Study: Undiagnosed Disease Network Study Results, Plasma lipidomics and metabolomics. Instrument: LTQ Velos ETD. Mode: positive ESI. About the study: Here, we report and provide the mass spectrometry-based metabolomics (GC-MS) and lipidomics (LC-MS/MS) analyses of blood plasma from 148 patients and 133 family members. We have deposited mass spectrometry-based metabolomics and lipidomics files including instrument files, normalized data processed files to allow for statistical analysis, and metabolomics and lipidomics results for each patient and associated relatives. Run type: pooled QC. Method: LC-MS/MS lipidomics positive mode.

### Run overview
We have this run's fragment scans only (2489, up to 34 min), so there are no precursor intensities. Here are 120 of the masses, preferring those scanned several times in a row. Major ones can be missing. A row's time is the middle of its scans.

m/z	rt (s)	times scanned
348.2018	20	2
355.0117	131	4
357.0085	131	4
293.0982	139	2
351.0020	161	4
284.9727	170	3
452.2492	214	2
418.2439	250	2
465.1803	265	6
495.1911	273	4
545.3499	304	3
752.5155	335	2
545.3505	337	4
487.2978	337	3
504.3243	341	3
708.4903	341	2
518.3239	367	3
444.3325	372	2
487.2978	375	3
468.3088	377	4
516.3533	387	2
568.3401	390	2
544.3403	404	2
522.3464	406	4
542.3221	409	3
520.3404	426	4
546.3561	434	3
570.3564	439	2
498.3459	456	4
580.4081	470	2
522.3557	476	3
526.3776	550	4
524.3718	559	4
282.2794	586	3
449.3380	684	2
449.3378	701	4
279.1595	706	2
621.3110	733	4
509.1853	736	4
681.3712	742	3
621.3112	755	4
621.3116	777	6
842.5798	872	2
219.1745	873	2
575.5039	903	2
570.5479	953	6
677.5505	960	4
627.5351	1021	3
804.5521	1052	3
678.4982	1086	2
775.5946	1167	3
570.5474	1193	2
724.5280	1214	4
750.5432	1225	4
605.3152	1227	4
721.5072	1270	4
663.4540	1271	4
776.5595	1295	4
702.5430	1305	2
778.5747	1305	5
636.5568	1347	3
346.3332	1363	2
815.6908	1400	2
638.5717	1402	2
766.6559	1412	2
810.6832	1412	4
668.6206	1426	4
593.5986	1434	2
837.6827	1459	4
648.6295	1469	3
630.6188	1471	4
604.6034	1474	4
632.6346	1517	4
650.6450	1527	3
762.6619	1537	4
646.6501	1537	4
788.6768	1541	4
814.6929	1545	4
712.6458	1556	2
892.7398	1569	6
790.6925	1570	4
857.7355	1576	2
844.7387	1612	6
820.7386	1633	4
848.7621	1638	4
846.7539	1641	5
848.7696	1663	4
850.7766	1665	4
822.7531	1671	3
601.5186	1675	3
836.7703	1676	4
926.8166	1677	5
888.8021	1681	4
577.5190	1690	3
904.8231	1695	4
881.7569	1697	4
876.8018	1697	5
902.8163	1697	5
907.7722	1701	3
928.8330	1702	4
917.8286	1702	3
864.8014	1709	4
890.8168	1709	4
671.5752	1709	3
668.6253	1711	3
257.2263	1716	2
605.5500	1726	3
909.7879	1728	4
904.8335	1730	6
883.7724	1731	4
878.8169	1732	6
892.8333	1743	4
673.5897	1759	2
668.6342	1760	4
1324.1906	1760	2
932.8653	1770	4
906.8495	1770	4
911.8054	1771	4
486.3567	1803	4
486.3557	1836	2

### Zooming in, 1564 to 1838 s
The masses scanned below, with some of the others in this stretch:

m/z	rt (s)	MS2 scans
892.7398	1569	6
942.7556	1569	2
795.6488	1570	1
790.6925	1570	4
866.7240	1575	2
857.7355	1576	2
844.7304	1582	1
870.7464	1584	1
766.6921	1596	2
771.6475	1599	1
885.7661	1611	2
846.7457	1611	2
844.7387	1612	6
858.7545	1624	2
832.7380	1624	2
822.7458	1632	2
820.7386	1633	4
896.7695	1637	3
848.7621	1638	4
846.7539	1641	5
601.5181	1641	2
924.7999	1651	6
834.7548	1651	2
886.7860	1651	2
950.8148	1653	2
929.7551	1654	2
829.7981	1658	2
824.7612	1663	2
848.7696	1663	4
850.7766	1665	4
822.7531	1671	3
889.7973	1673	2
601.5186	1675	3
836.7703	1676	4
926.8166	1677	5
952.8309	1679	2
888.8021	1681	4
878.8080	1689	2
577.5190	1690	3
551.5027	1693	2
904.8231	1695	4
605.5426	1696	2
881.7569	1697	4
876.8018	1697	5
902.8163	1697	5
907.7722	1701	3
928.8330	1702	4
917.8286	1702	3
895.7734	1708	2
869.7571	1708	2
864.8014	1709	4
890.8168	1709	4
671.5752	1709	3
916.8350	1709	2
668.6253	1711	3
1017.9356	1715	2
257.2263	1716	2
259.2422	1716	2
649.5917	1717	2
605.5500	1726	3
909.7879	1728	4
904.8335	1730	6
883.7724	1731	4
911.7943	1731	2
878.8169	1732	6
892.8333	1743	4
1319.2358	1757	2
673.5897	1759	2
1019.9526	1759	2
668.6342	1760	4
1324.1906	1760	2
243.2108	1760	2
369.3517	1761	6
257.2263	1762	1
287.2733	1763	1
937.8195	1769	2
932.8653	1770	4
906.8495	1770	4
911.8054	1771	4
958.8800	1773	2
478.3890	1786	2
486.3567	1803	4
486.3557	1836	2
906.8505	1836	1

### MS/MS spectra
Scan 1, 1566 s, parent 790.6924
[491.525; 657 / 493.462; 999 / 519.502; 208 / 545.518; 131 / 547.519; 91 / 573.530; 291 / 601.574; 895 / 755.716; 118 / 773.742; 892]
Ion formula probably C49H92NO6+.

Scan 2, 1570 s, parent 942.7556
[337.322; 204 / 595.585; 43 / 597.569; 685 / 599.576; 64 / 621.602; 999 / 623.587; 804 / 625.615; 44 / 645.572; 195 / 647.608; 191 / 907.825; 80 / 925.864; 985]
Ion formula probably C61H100NO6+.

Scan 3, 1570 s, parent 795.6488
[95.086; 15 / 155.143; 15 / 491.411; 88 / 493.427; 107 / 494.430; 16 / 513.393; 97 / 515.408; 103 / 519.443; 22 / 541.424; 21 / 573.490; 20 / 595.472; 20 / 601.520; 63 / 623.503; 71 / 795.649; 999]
Ion formula probably C49H88NaO6+.
Annotated peaks: 795.649 C49H88NaO6+ (precursor) | 623.503 C39H68NaO4+ | 601.520 C39H69O4+ | 595.472 C37H64NaO4+ | 573.490 C37H65O4+ | 519.443 C33H59O4+ | 493.427 C31H57O4+ | 491.411 C31H55O4+ | 155.143 C10H19O+ | 95.086 C7H11+

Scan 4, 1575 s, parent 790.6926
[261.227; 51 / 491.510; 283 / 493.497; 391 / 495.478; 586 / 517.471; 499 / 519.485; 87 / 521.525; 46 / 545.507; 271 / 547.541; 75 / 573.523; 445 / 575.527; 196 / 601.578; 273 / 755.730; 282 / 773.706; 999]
Ion formula probably C49H92NO6+.
Annotated peaks: 601.578 C37H77O5+ | 575.527 C34H71O6+ | 573.523 C38H69O3+ | 495.478 C32H63O3+ | 493.497 C33H65O2+

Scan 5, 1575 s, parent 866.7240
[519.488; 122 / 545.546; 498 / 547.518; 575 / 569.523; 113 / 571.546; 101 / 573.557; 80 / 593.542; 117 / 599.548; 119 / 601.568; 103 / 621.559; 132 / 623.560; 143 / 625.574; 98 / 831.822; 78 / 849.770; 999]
Ion formula probably C55H96NO6+.

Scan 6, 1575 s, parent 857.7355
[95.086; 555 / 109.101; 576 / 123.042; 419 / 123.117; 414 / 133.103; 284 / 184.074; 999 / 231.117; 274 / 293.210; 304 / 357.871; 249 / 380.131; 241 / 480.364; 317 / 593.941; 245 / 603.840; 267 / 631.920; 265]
By mass alone: 123.117 C9H15+, 109.101 C8H13+, 95.086 C7H11+.

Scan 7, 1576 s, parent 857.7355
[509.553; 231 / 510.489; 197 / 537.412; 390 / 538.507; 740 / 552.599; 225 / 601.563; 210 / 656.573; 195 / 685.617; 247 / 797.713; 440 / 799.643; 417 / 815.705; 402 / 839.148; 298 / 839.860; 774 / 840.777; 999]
Ion formula probably C53H97N2O6+. This ion alone may not settle the call.

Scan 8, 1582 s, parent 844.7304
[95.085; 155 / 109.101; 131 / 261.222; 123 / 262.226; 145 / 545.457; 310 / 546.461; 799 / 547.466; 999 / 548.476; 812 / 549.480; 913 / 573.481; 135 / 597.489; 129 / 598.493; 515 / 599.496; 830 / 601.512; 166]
The ion is C53H96NO6+. The selected precursor is its M+2 isotope peak.

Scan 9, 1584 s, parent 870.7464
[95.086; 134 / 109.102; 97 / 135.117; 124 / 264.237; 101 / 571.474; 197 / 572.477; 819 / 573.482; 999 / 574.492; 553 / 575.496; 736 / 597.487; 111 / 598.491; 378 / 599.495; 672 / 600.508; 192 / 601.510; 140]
Ion formula probably C55H98NO6+. The selected precursor is its M+2 isotope peak.

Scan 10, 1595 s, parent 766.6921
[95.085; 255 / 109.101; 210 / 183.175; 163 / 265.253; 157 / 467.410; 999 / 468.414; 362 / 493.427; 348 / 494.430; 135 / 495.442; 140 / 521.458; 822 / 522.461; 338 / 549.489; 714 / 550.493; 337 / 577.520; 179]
Lipid: TG 44:1 (C47H88O6, [M+NH4]+).
Annotated peaks: 577.520 C37H69O4+ | 549.489 C35H65O4+ | 521.458 C33H61O4+ | 495.442 C31H59O4+ | 493.427 C31H57O4+ | 467.410 C29H55O4+ | 265.253 C18H33O+ | 183.175 C12H23O+ | 109.101 C8H13+ | 95.085 C7H11+

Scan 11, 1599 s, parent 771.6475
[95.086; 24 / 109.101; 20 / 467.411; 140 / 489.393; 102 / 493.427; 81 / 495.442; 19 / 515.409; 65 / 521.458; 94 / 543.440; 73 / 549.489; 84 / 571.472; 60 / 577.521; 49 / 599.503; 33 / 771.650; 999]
Appears at about the same time as scan 10, and together they fit one molecule, C47H88O6, as [M+NH4]+ there and [M+Na]+ here. So this ion is probably C47H88NaO6+.
Annotated peaks: 771.650 C47H88NaO6+ (precursor) | 599.503 C37H68NaO4+ | 577.521 C37H69O4+ | 571.472 C35H64NaO4+ | 549.489 C35H65O4+ | 543.440 C33H60NaO4+ | 521.458 C33H61O4+ | 515.409 C31H56NaO4+ | 495.442 C31H59O4+ | 493.427 C31H57O4+ | 467.411 C29H55O4+ | 109.101 C8H13+ | 95.086 C7H11+

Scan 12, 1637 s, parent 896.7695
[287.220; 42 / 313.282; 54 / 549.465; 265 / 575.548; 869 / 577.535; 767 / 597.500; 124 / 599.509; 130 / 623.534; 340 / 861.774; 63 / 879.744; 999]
Likely formula C57H98O6 ([M+NH4]+, ion C57H102NO6+). Likely class: Glycerolipids.
Annotated peaks: 879.744 C57H99O6+ | 577.535 C41H69O+ | 549.465 C38H61O2+

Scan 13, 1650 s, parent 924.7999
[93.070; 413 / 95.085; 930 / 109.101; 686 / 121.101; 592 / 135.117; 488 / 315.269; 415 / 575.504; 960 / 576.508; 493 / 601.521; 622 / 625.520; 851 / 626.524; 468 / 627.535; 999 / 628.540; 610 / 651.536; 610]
[M+NH4]+ of TG 56:6, C59H102O6 (rule-based lipid annotation).
Annotated peaks: 651.536 C43H71O4+ | 627.535 C41H71O4+ | 625.520 C41H69O4+ | 601.521 C39H69O4+ | 575.504 C37H67O4+ | 315.269 C22H35O+ | 135.117 C10H15+ | 121.101 C9H13+ | 109.101 C8H13+ | 95.085 C7H11+ | 93.070 C7H9+

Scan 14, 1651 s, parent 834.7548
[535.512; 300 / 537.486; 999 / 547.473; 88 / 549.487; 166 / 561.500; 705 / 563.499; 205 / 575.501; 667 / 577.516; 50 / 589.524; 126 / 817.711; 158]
Level 3: TG 49:2 | C52H96O6 | [M+NH4]+.
Annotated peaks: 549.487 C35H65O4+ | 547.473 C35H63O4+ | 537.486 C34H65O4+

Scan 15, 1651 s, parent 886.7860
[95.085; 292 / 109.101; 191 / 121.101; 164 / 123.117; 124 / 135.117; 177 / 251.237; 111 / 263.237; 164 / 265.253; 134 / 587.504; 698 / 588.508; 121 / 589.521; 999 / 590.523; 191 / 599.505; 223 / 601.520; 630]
Lipid: TG 53:4 (C56H100O6, [M+NH4]+).
Annotated peaks: 601.520 C39H69O4+ | 599.505 C39H67O4+ | 589.521 C38H69O4+ | 587.504 C38H67O4+ | 265.253 C18H33O+ | 263.237 C18H31O+ | 251.237 C17H31O+ | 135.117 C10H15+ | 123.117 C9H15+ | 121.101 C9H13+ | 109.101 C8H13+ | 95.085 C7H11+

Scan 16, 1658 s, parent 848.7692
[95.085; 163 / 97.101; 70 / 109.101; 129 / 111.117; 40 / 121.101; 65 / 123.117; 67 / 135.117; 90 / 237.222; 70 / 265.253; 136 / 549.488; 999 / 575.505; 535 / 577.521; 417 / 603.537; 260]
[M+NH4]+ of TG 50:2, C53H98O6 (rule-based lipid annotation).
Annotated peaks: 603.537 C39H71O4+ | 577.521 C37H69O4+ | 575.505 C37H67O4+ | 549.488 C35H65O4+ | 265.253 C18H33O+ | 237.222 C16H29O+ | 135.117 C10H15+ | 123.117 C9H15+ | 121.101 C9H13+ | 111.117 C8H15+ | 109.101 C8H13+ | 97.101 C7H13+ | 95.085 C7H11+

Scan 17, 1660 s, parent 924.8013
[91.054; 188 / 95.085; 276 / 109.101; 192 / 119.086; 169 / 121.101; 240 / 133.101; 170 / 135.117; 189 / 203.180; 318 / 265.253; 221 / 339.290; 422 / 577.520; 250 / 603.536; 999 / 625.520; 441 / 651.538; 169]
Level 3: TG 56:6 | C59H102O6 | [M+NH4]+.
Annotated peaks: 651.538 C43H71O4+ | 625.520 C41H69O4+ | 603.536 C39H71O4+ | 577.520 C37H69O4+ | 339.290 C21H39O3+ | 265.253 C18H33O+ | 203.180 C15H23+ | 135.117 C10H15+ | 133.101 C10H13+ | 121.101 C9H13+ | 119.086 C9H11+ | 109.101 C8H13+ | 95.085 C7H11+ | 91.054 C7H7+

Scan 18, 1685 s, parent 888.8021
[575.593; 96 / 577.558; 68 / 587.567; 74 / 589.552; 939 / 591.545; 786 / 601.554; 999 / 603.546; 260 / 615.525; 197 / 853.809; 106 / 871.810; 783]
Ion formula probably C56H106NO6+.

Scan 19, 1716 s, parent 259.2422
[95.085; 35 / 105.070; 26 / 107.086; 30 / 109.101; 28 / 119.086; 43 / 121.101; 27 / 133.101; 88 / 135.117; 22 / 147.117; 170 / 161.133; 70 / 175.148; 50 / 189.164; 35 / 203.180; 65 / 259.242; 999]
The ion is C19H31+.
Annotated peaks: 259.242 C19H31+ (precursor) | 203.180 C15H23+ | 189.164 C14H21+ | 175.148 C13H19+ | 161.133 C12H17+ | 147.117 C11H15+ | 135.117 C10H15+ | 133.101 C10H13+ | 121.101 C9H13+ | 119.086 C9H11+ | 109.101 C8H13+ | 107.086 C8H11+ | 105.070 C8H9+ | 95.085 C7H11+

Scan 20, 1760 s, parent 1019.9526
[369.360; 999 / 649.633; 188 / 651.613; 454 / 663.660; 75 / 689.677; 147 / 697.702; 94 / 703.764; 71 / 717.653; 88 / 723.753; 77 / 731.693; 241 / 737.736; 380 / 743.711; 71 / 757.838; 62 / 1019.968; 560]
Ion formula probably C72H123O2+. This scan alone may not settle the call. Some main peaks are unassigned, so the spectrum may be mixed.

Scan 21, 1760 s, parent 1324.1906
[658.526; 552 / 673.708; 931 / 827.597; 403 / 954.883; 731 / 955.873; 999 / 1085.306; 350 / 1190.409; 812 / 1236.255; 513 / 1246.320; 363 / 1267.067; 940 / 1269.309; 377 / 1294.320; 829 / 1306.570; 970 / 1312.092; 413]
Ion formula probably C90H156NaO4+. This ion alone may not settle the call.

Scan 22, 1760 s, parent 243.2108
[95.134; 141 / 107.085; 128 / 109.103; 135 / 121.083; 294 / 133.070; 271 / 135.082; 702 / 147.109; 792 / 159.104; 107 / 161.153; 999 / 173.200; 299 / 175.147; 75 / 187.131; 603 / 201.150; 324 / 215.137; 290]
The ion is C18H27+. This scan alone may not settle the call. Some main peaks are unassigned, so the spectrum may be mixed.

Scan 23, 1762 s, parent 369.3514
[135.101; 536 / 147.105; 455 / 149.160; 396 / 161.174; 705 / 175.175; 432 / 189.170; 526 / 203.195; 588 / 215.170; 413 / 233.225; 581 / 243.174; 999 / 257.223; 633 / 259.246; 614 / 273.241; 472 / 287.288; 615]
Ion formula probably C27H45+. This scan alone may not settle the call. Some main peaks are unassigned, so the spectrum may be mixed.

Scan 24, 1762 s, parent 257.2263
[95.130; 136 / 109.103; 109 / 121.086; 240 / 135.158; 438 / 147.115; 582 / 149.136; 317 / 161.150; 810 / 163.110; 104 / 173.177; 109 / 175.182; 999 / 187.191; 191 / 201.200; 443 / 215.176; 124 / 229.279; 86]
The ion is C19H29+. This scan alone may not settle the call. Some main peaks are unassigned, so the spectrum may be mixed.

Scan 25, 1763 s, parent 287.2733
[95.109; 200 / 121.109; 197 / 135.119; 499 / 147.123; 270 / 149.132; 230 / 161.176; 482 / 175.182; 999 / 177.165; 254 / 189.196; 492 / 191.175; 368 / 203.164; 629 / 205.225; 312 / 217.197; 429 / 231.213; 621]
The ion is C21H35+. This scan alone may not settle the call. Some main peaks are unassigned, so the spectrum may be mixed.

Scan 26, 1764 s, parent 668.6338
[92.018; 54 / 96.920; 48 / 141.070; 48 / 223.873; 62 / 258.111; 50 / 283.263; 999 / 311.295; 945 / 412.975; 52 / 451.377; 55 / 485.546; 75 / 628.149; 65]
Ion formula probably C45H82NO2+.
Annotated peaks: 311.295 C20H39O2+ | 283.263 C18H35O2+ | 141.070 C11H9+

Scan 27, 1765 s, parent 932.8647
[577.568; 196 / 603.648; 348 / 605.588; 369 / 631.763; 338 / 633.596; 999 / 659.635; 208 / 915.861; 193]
Ion formula probably C59H114NO6+.

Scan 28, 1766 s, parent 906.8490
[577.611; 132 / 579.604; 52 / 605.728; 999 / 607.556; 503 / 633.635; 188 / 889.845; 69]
Ion formula probably C57H112NO6+.

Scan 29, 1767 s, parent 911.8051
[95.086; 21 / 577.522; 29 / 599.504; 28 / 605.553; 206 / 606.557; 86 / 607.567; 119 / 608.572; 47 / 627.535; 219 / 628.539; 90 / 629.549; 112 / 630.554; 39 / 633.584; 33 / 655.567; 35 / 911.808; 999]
Likely formula C57H108O6 ([M+Na]+, ion C57H108NaO6+). Likely class: Glycerolipids.
Annotated peaks: 911.808 C57H108NaO6+ (precursor) | 655.567 C41H76NaO4+ | 633.584 C41H77O4+ | 627.535 C39H72NaO4+ | 607.567 C39H75O4+ | 605.553 C39H73O4+ | 599.504 C37H68NaO4+ | 577.522 C37H69O4+ | 95.086 C7H11+

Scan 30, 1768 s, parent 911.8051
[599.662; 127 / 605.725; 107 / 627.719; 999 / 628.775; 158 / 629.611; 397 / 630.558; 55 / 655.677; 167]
The ion is C57H108NaO6+. This scan alone may not settle the call.

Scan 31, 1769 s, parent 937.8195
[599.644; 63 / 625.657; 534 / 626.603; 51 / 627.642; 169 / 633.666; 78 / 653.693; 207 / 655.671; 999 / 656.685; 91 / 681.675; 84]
The ion is C59H110NaO6+. This scan alone may not settle the call.

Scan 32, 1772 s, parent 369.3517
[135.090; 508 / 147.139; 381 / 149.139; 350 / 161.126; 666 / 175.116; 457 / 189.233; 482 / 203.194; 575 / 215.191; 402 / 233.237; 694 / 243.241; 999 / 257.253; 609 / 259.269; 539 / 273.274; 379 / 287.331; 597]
Ion formula probably C27H45+. This scan alone may not settle the call. Some main peaks are unassigned, so the spectrum may be mixed.

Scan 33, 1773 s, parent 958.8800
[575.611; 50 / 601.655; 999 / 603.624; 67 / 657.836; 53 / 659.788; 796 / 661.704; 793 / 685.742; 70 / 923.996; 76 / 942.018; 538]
Ion formula probably C61H116NO6+. This scan alone may not settle the call.

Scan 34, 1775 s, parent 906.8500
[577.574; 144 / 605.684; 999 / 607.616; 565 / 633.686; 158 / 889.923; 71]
Appears at about the same time as scan 29, and the two masses fit one molecule, C57H108O6, as [M+Na]+ there and [M+NH4]+ here. That would make the ion C57H112NO6+.

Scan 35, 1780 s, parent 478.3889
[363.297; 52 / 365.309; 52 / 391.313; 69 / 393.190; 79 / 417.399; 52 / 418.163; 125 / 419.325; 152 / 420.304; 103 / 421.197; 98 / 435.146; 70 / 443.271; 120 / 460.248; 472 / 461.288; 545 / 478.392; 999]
Ion formula probably C29H52NO4+. This scan alone may not settle the call.

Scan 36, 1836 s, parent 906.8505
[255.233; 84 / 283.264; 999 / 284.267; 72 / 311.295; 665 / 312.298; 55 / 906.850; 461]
Ion formula probably C57H112NO6+.
Annotated peaks: 906.850 C57H112NO6+ (precursor) | 311.295 C20H39O2+ | 283.264 C18H35O2+ | 255.233 C16H31O2+

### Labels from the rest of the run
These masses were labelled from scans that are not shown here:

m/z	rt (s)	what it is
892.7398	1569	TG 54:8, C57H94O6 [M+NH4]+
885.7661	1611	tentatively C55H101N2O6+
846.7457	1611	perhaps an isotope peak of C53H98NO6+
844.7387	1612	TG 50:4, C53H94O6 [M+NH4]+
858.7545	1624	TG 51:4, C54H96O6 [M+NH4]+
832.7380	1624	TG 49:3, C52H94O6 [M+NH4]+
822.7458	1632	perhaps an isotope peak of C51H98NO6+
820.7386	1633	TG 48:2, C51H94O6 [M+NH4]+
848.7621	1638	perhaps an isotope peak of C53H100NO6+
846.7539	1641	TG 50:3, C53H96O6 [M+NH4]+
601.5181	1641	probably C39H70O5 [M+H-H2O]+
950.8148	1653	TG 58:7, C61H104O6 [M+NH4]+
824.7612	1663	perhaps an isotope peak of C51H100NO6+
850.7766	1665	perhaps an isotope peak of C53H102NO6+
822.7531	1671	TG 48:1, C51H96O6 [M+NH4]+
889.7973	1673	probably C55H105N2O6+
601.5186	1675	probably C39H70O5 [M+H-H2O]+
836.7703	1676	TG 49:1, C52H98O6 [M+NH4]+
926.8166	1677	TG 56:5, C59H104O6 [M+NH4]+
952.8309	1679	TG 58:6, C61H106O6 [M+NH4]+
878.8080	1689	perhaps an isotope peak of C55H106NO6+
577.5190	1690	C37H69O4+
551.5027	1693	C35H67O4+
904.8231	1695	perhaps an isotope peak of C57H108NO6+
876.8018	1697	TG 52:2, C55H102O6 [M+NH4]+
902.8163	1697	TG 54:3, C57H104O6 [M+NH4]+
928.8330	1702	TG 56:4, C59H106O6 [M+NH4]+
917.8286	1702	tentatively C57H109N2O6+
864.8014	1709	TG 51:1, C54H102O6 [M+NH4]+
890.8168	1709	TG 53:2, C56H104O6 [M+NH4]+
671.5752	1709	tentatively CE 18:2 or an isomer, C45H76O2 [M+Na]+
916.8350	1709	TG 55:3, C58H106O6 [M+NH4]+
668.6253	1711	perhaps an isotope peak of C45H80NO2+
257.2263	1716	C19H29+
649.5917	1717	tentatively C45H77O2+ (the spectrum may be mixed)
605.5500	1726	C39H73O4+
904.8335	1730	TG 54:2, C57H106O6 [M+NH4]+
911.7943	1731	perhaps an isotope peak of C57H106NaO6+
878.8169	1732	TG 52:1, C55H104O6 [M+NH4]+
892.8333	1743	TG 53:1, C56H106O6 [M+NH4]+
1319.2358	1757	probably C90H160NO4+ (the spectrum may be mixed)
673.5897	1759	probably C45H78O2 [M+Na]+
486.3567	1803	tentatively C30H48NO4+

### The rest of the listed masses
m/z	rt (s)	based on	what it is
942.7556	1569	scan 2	tentatively C61H100NO6+
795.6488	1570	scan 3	tentatively C49H88NaO6+
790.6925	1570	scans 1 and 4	tentatively C49H92NO6+
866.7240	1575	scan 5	tentatively C55H96NO6+
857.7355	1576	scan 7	tentatively C53H97N2O6+
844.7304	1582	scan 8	perhaps an isotope peak of C53H96NO6+
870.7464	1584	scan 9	perhaps an isotope peak of C55H98NO6+
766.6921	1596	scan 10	TG 44:1, C47H88O6 [M+NH4]+
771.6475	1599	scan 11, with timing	probably [M+Na]+ of the molecule that gives 766.6921 (TG 44:1)
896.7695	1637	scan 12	probably C57H98O6 [M+NH4]+
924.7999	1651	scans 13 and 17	TG 56:6, C59H102O6 [M+NH4]+
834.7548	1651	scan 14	TG 49:2, C52H96O6 [M+NH4]+
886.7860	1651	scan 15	TG 53:4, C56H100O6 [M+NH4]+
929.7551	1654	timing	probably [M+Na]+ of the molecule that gives 924.7999 (TG 56:6)
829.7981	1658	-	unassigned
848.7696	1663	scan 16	TG 50:2, C53H98O6 [M+NH4]+
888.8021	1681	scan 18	tentatively C56H106NO6+
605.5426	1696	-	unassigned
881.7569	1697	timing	probably [M+Na]+ of the molecule that gives 876.8018 (TG 52:2)
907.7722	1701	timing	probably [M+Na]+ of the molecule that gives 902.8163 (TG 54:3)
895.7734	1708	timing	probably [M+Na]+ of the molecule that gives 890.8168 (TG 53:2)
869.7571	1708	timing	probably [M+Na]+ of the molecule that gives 864.8014 (TG 51:1)
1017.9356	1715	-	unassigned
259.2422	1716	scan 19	C19H31+
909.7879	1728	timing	probably [M+Na]+ of the molecule that gives 904.8335 (TG 54:2)
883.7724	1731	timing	probably [M+Na]+ of the molecule that gives 878.8169 (TG 52:1)
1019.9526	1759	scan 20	tentatively C72H123O2+ (the spectrum may be mixed)
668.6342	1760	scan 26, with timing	probably [M+NH4]+ of the molecule that gives 673.5897 (C45H78O2)
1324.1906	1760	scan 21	tentatively C90H156NaO4+
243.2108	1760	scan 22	probably C18H27+ (the spectrum may be mixed)
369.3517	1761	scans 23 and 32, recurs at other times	tentatively C27H45+ (the spectrum may be mixed) (perhaps background, or a peak's tail)
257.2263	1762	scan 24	probably C19H29+ (the spectrum may be mixed)
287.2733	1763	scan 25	probably C21H35+ (the spectrum may be mixed)
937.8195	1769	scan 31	probably C59H110NaO6+
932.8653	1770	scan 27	tentatively C59H114NO6+
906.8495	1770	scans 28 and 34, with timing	probably [M+NH4]+ of the molecule that gives 911.8054 (C57H108O6)
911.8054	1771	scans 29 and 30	probably C57H108O6 [M+Na]+
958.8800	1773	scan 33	tentatively C61H116NO6+
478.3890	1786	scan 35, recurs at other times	tentatively C29H52NO4+ (perhaps background, or a peak's tail)
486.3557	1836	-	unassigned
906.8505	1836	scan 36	tentatively C57H112NO6+

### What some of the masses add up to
- At 1596 s, 2 masses probably come from one molecule, TG 44:1 (C47H88O6): 766.6921 [M+NH4]+ and 771.6475 [M+Na]+.
- At 1651 s, 2 masses probably come from one molecule, TG 56:6 (C59H102O6): 924.7999 [M+NH4]+ and 929.7551 [M+Na]+.
- At 1697 s, 2 masses probably come from one molecule, TG 52:2 (C55H102O6): 876.8018 [M+NH4]+ and 881.7569 [M+Na]+.
- At 1697 s, 2 masses probably come from one molecule, TG 54:3 (C57H104O6): 902.8163 [M+NH4]+ and 907.7722 [M+Na]+.
- At 1709 s, 2 masses probably come from one molecule, TG 51:1 (C54H102O6): 864.8014 [M+NH4]+ and 869.7571 [M+Na]+.
- At 1709 s, 2 masses probably come from one molecule, TG 53:2 (C56H104O6): 890.8168 [M+NH4]+ and 895.7734 [M+Na]+.
- At 1730 s, 2 masses probably come from one molecule, TG 54:2 (C57H106O6): 904.8335 [M+NH4]+ and 909.7879 [M+Na]+.
- At 1732 s, 2 masses probably come from one molecule, TG 52:1 (C55H104O6): 878.8169 [M+NH4]+ and 883.7724 [M+Na]+.
- At 1759 s, 2 masses probably come from one molecule, C45H78O2: 673.5897 [M+Na]+ and 668.6342 [M+NH4]+.
- At 1771 s, 2 masses probably come from one molecule, C57H108O6: 911.8054 [M+Na]+ and 906.8495 [M+NH4]+.